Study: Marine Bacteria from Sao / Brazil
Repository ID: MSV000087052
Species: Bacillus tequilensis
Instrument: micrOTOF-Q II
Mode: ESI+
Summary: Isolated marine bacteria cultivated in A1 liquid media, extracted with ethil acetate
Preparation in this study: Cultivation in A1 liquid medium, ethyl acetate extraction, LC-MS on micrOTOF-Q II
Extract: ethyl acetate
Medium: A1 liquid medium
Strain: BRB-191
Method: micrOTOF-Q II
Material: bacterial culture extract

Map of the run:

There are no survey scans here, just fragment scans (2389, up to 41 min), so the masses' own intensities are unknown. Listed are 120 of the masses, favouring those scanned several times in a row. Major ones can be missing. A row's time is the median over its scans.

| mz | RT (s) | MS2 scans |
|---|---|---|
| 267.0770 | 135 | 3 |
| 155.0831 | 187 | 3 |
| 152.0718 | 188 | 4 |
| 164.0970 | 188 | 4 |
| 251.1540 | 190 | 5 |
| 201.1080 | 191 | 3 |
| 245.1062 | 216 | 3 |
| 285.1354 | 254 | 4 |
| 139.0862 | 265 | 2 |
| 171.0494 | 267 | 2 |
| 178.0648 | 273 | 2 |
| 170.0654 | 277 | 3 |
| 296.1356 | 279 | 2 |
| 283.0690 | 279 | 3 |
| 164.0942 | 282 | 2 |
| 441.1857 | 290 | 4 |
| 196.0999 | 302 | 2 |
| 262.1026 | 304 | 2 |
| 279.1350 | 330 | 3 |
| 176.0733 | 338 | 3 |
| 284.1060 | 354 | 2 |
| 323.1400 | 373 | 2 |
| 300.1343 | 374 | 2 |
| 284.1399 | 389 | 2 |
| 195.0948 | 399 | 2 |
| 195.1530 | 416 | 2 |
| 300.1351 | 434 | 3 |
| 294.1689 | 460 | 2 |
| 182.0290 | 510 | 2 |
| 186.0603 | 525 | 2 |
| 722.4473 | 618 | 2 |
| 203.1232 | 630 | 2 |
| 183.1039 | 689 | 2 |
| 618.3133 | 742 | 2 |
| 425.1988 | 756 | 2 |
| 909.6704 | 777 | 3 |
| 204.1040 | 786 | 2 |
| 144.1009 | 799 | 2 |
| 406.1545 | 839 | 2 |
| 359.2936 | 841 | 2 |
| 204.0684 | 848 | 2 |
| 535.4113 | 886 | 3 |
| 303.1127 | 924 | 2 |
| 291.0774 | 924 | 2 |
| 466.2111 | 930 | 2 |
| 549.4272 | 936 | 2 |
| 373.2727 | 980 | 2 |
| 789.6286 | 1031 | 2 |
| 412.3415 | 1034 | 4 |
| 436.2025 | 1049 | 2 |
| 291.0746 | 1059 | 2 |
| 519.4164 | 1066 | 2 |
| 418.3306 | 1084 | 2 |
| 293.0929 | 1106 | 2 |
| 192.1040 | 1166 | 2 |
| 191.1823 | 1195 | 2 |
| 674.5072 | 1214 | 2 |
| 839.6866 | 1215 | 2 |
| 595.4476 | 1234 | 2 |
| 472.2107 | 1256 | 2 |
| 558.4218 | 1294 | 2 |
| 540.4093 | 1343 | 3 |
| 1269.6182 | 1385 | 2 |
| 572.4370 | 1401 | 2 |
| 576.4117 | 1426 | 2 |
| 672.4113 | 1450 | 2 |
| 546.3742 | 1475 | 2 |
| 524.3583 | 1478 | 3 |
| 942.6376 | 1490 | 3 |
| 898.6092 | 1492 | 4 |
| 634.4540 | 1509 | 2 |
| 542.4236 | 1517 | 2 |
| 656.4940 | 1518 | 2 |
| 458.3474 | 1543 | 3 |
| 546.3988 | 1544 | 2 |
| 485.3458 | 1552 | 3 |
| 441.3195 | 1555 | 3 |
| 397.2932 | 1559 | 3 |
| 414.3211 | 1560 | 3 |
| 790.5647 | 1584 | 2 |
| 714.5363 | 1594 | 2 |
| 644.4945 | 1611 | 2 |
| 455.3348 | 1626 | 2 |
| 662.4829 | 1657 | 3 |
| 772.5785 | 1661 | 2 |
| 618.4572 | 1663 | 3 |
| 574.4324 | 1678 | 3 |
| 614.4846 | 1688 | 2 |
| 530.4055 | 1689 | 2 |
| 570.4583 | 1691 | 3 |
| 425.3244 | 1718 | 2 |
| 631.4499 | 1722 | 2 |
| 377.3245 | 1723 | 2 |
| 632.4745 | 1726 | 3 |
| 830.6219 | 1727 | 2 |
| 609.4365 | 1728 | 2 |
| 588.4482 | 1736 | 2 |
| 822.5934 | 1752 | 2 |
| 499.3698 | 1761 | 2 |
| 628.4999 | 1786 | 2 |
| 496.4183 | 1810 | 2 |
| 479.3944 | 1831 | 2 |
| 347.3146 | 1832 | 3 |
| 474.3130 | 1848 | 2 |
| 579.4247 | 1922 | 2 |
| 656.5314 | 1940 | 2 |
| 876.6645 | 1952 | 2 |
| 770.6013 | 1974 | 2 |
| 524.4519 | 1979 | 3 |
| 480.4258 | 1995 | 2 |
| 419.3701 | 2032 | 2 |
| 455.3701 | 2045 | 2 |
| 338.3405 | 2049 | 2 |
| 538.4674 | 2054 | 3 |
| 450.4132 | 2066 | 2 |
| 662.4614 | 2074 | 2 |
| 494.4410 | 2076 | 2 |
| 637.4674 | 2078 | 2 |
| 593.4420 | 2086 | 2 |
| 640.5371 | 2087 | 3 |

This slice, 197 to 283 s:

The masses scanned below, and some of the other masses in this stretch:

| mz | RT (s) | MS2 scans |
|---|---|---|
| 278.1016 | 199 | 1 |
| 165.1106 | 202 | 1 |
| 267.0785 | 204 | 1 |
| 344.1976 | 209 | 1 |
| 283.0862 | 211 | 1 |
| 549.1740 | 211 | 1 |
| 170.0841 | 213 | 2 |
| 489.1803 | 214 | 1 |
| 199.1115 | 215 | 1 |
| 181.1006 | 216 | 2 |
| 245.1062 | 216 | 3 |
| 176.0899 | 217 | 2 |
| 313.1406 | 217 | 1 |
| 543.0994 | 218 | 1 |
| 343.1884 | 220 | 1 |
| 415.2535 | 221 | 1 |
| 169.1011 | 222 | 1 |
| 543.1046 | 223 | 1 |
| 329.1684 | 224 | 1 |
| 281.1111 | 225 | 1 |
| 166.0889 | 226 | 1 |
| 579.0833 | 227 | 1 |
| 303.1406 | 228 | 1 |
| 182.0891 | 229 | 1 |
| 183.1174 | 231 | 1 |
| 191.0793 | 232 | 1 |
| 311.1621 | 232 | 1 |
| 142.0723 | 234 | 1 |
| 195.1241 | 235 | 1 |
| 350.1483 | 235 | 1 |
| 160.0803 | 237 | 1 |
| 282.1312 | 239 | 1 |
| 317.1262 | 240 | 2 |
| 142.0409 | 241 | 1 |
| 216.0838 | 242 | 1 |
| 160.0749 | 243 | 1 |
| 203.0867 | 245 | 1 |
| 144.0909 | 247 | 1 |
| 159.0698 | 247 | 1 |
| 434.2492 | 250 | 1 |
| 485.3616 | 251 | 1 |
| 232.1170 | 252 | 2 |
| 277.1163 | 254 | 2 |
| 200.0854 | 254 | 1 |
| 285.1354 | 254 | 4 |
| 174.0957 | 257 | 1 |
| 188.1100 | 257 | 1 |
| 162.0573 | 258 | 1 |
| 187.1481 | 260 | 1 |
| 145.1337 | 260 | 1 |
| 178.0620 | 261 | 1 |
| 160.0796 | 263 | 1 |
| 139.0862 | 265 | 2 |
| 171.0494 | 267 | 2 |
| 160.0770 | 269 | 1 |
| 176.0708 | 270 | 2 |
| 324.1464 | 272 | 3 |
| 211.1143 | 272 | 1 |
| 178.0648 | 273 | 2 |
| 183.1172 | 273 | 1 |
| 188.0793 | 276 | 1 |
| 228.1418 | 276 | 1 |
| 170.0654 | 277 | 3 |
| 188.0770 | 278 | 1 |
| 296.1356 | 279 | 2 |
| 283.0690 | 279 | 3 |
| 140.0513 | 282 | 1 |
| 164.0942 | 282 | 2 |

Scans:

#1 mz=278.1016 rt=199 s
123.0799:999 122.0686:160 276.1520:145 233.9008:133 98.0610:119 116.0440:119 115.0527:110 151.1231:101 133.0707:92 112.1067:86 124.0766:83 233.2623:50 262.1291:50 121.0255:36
Fragments with one fitting formula: 124.0766 C7H10NO+, 98.0610 C5H8NO+.

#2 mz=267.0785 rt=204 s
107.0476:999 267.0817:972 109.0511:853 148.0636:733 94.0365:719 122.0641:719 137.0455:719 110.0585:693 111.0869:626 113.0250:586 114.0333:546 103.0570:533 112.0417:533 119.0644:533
Tentative formulas, best first: C12H15N2O3S+, score 0.19.

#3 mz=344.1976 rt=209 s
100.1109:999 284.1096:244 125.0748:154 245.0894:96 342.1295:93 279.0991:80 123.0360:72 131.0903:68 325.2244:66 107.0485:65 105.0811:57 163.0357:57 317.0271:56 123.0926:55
Fragments with one fitting formula: 123.0926 C7H11N2+, 100.1109 C6H14N+.

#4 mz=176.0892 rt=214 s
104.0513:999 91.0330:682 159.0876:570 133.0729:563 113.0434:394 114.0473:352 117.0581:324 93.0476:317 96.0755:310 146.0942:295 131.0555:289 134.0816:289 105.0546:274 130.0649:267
Unknown.

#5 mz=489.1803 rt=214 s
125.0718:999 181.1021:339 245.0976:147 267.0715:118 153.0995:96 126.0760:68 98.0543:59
Best ion formula, uncertain: C20H33N4O6S2+.
Annotated peaks:
  125.0718 C6H9N2O+
  245.0976 C15H17OS+

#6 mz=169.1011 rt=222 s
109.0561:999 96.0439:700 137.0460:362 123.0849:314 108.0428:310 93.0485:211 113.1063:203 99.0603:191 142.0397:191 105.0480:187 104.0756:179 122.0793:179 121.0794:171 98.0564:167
Unknown.

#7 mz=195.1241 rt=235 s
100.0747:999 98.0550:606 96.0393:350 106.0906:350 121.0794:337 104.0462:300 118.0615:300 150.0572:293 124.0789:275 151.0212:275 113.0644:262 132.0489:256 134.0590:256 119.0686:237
No confident match or formula.

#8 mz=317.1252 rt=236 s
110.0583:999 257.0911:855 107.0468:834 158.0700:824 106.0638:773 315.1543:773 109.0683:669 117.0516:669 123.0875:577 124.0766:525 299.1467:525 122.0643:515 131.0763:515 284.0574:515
Fragments with one fitting formula: 124.0766 C7H10NO+.

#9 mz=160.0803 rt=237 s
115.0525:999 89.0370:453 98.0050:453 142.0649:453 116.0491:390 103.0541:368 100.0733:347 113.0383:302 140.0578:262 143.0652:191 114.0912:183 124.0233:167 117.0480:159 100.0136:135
No confident match or formula.

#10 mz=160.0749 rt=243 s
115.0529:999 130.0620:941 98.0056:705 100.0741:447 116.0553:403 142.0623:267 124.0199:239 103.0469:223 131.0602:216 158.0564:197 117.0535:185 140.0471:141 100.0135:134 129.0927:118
Best ion formula, uncertain: C10H10NO+. Much of the strong signal is not assigned to this ion.

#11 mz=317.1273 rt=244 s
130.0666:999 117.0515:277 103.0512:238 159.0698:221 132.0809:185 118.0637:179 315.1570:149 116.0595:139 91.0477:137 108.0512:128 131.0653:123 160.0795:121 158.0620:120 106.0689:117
Tentative formulas, best first: C12H21N4O4S+, score 0.28.

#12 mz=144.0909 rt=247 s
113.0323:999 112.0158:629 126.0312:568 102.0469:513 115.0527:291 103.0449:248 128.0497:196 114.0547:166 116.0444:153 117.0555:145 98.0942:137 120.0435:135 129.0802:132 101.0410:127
Fragments with one fitting formula: 114.0547 C5H8NO2+.

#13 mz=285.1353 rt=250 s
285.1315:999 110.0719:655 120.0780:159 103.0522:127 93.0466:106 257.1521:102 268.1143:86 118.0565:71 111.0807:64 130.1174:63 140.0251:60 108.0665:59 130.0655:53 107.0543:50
Best ion formula, uncertain: C15H17N4O2+. Likely class: Carboxylic acids and derivatives. A better scan would help confirm this.
Annotated peaks:
  103.0522 C8H7+
  111.0807 C7H11O+
  130.0655 C9H8N+
  285.1315 C15H17N4O2+ (precursor)
Ranked candidates:
  Phe-his, NC(Cc1ccccc1)C(=O)NC(Cc1cnc[nH]1)C(=O)O as [M+H-H2O]+ 0.24
  CYCLO(-HIS-PHE), O=C1NC(Cc2cnc[nH]2)C(=O)NC1Cc1ccccc1 as [M+H]+ 0.23
  something else 0.53

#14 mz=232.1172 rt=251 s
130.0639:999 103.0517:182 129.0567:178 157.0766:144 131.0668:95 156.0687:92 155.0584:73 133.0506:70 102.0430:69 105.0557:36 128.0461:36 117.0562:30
Tentative formulas, best first: C10H18NO5+, score 0.30; C14H18NS+, score 0.11.

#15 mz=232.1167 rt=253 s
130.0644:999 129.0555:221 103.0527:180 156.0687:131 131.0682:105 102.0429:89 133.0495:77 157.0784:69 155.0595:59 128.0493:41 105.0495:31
Tentative formulas, best first: C14H18NS+, score 0.61; C10H18NO5+, score 0.39. Top candidate: [M+H]+ of C14H17NS. Assuming C14H18NS+: fragment formulas: 130.0644 C9H8N+, 128.0493 C9H6N+, 103.0527 C8H7+.

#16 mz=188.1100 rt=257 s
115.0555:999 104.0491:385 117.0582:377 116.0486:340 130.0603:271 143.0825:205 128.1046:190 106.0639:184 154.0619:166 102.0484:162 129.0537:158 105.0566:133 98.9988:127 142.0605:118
No confident match or formula.

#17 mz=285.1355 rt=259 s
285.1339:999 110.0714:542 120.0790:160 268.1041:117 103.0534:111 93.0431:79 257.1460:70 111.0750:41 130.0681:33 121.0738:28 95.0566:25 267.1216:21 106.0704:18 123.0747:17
Best ion formula, uncertain: C15H17N4O2+. Likely class: Carboxylic acids and derivatives.
Annotated peaks:
  93.0431 C5H5N2+
  103.0534 C8H7+
  110.0714 C5H8N3+
  120.0790 C8H10N+
  121.0738 C7H9N2+
  268.1041 C15H14N3O2+
  285.1339 C15H17N4O2+ (precursor)

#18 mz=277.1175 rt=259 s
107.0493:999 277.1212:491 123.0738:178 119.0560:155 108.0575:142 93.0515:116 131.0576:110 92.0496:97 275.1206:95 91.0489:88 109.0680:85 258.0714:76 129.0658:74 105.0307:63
Best ion formula, uncertain: C14H17N2O4+. A better scan would help confirm this.
Annotated peaks:
  91.0489 C2H7N2O2+
  92.0496 C6H6N+
  105.0307 C2H5N2O3+
  107.0493 C7H7O+
  129.0658 C5H9N2O2+
Ranked candidates for C14H16N2O4 [M+H]+:
  cyclo(3-Hydroxy-Pro-Tyr), O=C1NC(Cc2ccc(O)cc2)C(=O)N2CC(O)CC12 0.22
  something else 0.78

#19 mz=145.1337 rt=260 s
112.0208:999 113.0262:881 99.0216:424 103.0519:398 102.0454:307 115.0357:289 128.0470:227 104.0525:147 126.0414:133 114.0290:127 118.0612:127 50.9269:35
Best ion formula, uncertain: C7H17N2O+. Much of the strong signal is not assigned to this ion.

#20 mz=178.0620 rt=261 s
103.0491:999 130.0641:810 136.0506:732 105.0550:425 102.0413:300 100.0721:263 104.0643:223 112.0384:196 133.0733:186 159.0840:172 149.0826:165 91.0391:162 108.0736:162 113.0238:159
Precursor loses C2H2O to 136.0506. Fragments with one fitting formula: 113.0238 C5H5O3+.

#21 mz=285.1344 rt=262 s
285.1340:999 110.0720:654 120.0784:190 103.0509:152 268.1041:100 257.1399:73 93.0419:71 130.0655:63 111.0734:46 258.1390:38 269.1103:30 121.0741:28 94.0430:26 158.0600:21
Best ion formula, uncertain: C15H17N4O2+.
Annotated peaks:
  103.0509 C3H7N2O2+
  120.0784 C8H10N+
  121.0741 C7H9N2+
  130.0655 C9H8N+
  257.1399 C14H17N4O+
  268.1041 C15H14N3O2+
  285.1340 C15H17N4O2+ (precursor)

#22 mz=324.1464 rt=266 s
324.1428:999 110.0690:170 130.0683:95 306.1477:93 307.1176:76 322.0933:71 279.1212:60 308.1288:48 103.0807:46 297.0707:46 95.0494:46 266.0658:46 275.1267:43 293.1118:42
Precursor loses NH3 to 307.1176, CH3NO to 279.1212.

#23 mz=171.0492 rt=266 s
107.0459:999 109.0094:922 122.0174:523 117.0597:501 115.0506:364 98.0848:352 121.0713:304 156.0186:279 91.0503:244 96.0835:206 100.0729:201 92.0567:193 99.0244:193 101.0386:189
Unassigned.

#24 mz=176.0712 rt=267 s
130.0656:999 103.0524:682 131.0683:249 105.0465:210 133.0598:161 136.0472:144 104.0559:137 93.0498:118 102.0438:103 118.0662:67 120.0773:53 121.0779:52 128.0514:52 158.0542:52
C10H10NO2+; most likely C10H9NO2 as [M+H]+. No structure assigned. A better scan would help confirm this.
Annotated peaks:
  103.0524 C8H7+
  118.0662 C8H8N+
  130.0656 C9H8N+

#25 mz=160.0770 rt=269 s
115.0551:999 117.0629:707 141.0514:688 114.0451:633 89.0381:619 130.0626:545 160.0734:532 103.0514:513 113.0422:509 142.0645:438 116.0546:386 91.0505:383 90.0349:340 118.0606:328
C10H10NO+; most likely C10H9NO as [M+H]+. No structure assigned. Much of the strong signal is not assigned to this ion.

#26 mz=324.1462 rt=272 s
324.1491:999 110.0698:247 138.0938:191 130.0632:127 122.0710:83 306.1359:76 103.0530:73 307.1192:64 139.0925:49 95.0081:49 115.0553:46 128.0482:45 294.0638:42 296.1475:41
Precursor loses NH3 to 307.1192, H2O to 306.1359, CO to 296.1475.

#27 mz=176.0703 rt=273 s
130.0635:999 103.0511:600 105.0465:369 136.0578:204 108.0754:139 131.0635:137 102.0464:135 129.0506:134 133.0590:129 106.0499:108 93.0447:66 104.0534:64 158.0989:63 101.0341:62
C10H10NO2+; most likely C10H9NO2 as [M+H]+. No structure assigned. Much of the strong signal is not assigned to this ion.

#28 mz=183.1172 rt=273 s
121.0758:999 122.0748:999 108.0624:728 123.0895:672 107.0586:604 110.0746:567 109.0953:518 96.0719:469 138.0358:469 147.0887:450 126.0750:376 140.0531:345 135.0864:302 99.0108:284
Unassigned.

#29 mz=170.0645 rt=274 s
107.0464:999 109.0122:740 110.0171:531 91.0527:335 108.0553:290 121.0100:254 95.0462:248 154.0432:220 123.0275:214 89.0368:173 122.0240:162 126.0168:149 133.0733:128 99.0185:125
Not annotated.

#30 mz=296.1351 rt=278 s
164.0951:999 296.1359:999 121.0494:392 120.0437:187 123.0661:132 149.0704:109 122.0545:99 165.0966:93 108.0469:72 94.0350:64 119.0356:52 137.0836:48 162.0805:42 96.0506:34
N6,N6-Dimethyladenosine, C12H17N5O4, [M+H]+, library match (level 2). SMILES n1cn(C2OC(CO)C(O)C2O)c2ncnc(N(C)C)c12. Belongs to Nucleosides, nucleotides, and analogues > Purine nucleosides.
Annotated peaks:
  119.0356 C5H3N4+
  120.0437 C7H6NO+
  149.0704 C8H9N2O+
  296.1359 C12H18N5O4+ (precursor)

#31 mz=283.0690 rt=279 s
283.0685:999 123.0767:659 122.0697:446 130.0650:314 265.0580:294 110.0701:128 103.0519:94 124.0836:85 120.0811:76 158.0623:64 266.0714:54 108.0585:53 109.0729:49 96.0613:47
Precursor loses H2O to 265.0580. Fragments with one fitting formula: 130.0650 C9H8N+. Possible markers: 130.0650 (indole methylene). Tentative formulas, best first: C13H12N2NaO4+, score 0.09.

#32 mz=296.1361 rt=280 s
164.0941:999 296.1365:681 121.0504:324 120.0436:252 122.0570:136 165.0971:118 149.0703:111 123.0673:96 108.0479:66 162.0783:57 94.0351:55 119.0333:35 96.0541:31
N6,N6-Dimethyladenosine, C12H17N5O4, [M+H]+, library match (level 2). SMILES CN(C)c1ncnc2c1ncn2C1OC(CO)C(O)C1O. Belongs to Purine nucleosides.
Annotated peaks:
  96.0541 C4H6N3+
  120.0436 C7H6NO+
  149.0703 C8H9N2O+
  296.1365 C12H18N5O4+ (precursor)

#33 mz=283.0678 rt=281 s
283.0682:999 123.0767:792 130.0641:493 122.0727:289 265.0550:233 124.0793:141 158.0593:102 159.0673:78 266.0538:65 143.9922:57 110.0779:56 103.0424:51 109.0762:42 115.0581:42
Precursor loses H2O to 265.0550. Fragments with one fitting formula: 109.0762 C6H9N2+.

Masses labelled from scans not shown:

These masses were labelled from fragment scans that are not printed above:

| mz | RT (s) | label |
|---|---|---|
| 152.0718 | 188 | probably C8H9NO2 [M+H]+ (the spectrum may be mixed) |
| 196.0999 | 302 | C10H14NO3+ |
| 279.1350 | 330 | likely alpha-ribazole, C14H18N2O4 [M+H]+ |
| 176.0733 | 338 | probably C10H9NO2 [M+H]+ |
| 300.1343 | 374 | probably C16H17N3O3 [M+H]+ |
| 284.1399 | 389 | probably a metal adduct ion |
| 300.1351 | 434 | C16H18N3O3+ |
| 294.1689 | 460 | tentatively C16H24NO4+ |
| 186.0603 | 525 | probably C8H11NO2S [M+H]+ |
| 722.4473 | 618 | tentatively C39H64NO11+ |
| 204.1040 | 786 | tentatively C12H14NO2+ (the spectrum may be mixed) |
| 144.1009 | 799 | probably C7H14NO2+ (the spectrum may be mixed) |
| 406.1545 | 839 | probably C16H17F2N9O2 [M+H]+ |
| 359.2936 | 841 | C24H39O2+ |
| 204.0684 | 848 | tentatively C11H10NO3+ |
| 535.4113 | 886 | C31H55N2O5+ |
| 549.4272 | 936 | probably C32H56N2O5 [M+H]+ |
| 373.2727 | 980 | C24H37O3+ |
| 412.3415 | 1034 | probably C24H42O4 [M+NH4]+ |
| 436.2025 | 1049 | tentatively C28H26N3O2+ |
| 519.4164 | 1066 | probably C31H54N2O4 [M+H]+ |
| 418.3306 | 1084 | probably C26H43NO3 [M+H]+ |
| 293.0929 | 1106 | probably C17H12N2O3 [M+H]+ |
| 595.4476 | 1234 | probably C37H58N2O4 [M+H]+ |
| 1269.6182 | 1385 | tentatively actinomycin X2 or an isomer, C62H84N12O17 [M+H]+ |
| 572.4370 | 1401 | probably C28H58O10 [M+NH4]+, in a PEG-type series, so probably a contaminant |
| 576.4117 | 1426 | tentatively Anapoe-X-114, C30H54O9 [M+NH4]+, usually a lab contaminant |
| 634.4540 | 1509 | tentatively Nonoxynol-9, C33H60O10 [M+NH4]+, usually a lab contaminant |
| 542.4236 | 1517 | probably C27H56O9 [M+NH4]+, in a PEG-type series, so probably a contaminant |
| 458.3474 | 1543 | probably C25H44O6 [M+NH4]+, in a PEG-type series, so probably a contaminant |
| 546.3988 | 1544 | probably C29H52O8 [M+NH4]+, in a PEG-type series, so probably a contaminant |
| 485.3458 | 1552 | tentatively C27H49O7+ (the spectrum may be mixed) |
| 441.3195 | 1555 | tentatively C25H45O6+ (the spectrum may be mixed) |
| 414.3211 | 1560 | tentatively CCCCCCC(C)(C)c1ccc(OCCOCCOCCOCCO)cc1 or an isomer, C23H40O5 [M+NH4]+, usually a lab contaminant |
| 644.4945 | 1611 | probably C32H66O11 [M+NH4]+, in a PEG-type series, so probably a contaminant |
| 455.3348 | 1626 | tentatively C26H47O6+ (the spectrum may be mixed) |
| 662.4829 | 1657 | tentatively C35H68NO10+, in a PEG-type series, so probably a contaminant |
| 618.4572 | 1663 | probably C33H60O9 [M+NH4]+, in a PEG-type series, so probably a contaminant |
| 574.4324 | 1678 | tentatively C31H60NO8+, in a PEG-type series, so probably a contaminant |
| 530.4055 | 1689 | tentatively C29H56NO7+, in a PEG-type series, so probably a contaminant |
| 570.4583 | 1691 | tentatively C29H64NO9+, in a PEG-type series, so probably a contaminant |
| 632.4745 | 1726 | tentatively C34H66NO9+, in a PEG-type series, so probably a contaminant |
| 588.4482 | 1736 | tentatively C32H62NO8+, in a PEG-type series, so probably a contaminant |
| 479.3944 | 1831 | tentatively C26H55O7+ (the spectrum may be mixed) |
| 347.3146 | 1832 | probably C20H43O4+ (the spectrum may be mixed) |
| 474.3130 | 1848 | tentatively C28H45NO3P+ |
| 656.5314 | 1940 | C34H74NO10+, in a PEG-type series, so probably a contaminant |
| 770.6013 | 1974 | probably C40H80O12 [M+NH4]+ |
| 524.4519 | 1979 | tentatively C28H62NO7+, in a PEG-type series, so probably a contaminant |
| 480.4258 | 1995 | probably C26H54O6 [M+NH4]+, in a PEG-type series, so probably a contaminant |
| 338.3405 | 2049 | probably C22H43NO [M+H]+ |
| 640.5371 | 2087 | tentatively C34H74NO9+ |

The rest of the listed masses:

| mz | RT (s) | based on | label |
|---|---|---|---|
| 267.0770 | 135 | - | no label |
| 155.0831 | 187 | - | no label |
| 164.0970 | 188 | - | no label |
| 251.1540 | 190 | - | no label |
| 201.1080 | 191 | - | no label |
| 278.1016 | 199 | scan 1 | no label |
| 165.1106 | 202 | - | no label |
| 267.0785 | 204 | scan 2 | no label |
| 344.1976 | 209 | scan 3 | no label |
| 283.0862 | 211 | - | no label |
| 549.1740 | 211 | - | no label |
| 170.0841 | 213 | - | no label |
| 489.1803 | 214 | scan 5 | tentatively C20H33N4O6S2+ |
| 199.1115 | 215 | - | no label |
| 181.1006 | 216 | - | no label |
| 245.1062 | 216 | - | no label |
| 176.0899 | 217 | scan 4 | no label |
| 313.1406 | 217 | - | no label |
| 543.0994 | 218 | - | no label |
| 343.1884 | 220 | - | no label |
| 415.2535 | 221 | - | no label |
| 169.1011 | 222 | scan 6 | no label |
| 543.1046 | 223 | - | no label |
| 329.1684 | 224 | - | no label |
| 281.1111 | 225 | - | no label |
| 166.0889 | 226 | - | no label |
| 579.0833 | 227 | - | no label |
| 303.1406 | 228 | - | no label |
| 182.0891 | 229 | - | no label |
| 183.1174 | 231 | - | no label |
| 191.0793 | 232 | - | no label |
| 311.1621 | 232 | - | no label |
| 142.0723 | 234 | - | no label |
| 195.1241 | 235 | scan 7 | no label |
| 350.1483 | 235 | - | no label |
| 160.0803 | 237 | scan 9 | no label |
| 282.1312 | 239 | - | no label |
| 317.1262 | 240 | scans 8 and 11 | no label |
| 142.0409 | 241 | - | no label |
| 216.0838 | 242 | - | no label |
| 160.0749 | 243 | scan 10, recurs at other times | tentatively C10H10NO+ (the spectrum may be mixed) (perhaps background, or a peak's tail) |
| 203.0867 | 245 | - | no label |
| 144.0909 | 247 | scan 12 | no label |
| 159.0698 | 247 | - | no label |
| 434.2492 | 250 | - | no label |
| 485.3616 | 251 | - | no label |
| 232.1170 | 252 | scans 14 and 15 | no label |
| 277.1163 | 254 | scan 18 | tentatively C14H17N2O4+ |
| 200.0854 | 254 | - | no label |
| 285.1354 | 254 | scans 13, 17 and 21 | tentatively C15H17N4O2+ |
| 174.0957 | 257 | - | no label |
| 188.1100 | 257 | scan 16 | no label |
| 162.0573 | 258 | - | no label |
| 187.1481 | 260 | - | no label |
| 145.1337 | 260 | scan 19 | tentatively C7H17N2O+ (the spectrum may be mixed) |
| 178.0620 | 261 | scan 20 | no label |
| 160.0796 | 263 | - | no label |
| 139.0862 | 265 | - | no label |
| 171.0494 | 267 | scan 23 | no label |
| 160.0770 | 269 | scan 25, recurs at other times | probably C10H9NO [M+H]+ (the spectrum may be mixed) (perhaps background, or a peak's tail) |
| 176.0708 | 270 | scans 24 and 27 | probably C10H9NO2 [M+H]+ |
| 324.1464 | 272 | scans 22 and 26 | no label |
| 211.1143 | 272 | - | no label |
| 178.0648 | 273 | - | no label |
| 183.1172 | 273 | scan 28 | no label |
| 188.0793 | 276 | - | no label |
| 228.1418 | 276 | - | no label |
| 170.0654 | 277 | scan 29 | no label |
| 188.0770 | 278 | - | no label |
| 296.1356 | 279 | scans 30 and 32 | putatively N6,N6-Dimethyladenosine, C12H17N5O4 [M+H]+ |
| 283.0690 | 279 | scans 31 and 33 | no label |
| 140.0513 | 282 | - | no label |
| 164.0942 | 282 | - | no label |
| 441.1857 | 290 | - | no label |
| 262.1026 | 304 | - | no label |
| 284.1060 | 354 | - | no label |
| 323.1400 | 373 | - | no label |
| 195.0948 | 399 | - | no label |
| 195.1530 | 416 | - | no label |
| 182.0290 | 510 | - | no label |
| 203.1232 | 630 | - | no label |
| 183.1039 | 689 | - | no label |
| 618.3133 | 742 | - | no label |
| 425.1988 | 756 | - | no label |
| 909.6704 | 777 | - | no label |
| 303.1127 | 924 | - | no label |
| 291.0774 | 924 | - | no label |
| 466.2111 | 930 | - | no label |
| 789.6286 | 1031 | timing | probably [2M+H]+ of the molecule that gives 412.3415 (C24H42O4) |
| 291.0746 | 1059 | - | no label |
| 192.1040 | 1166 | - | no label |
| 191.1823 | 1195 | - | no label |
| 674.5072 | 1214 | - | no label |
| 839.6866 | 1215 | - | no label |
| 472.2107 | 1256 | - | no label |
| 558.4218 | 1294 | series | likely a PEG-type polymer or detergent, in a series with steps of C2H4O |
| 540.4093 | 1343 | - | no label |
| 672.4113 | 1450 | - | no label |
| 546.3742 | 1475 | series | likely a PEG-type polymer or detergent, in a series with steps of C2H4O |
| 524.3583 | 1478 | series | likely a PEG-type polymer or detergent, in a series with steps of C2H4O |
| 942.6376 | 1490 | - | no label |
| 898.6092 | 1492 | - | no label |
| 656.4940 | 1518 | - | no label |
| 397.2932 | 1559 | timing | probably [M+H]+ of the molecule that gives 414.3211 (tentatively CCCCCCC(C)(C)c1ccc(OCCOCCOCCOCCO)cc1 or an isomer), usually a lab contaminant |
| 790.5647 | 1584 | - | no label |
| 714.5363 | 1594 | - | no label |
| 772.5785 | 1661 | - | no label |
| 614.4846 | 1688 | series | likely a PEG-type polymer or detergent, in a series with steps of C2H4O |
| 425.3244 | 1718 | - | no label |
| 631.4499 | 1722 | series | likely a PEG-type polymer or detergent, in a series with steps of C2H4O |
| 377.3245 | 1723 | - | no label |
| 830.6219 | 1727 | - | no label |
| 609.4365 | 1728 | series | likely a PEG-type polymer or detergent, in a series with steps of C2H4O |
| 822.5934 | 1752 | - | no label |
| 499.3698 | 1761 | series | likely a PEG-type polymer or detergent, in a series with steps of C2H4O |
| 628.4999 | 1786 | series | likely a PEG-type polymer or detergent, in a series with steps of C2H4O |
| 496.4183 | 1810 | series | likely a PEG-type polymer or detergent, in a series with steps of C2H4O |
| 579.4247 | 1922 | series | likely a PEG-type polymer or detergent, in a series with steps of C2H4O |
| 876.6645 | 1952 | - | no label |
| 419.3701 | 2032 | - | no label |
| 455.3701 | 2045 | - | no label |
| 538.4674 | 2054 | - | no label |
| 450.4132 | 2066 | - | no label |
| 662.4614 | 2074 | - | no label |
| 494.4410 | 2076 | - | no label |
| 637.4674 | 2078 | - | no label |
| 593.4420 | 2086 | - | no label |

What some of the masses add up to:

- At 1034 s, 2 masses probably come from one molecule, C24H42O4: 412.3415 [M+NH4]+ and 789.6286 [2M+H]+.
- At 1560 s, 2 masses probably come from one molecule, tentatively CCCCCCC(C)(C)c1ccc(OCCOCCOCCOCCO)cc1 or an isomer (C23H40O5), usually a lab contaminant: 414.3211 [M+NH4]+ and 397.2932 [M+H]+.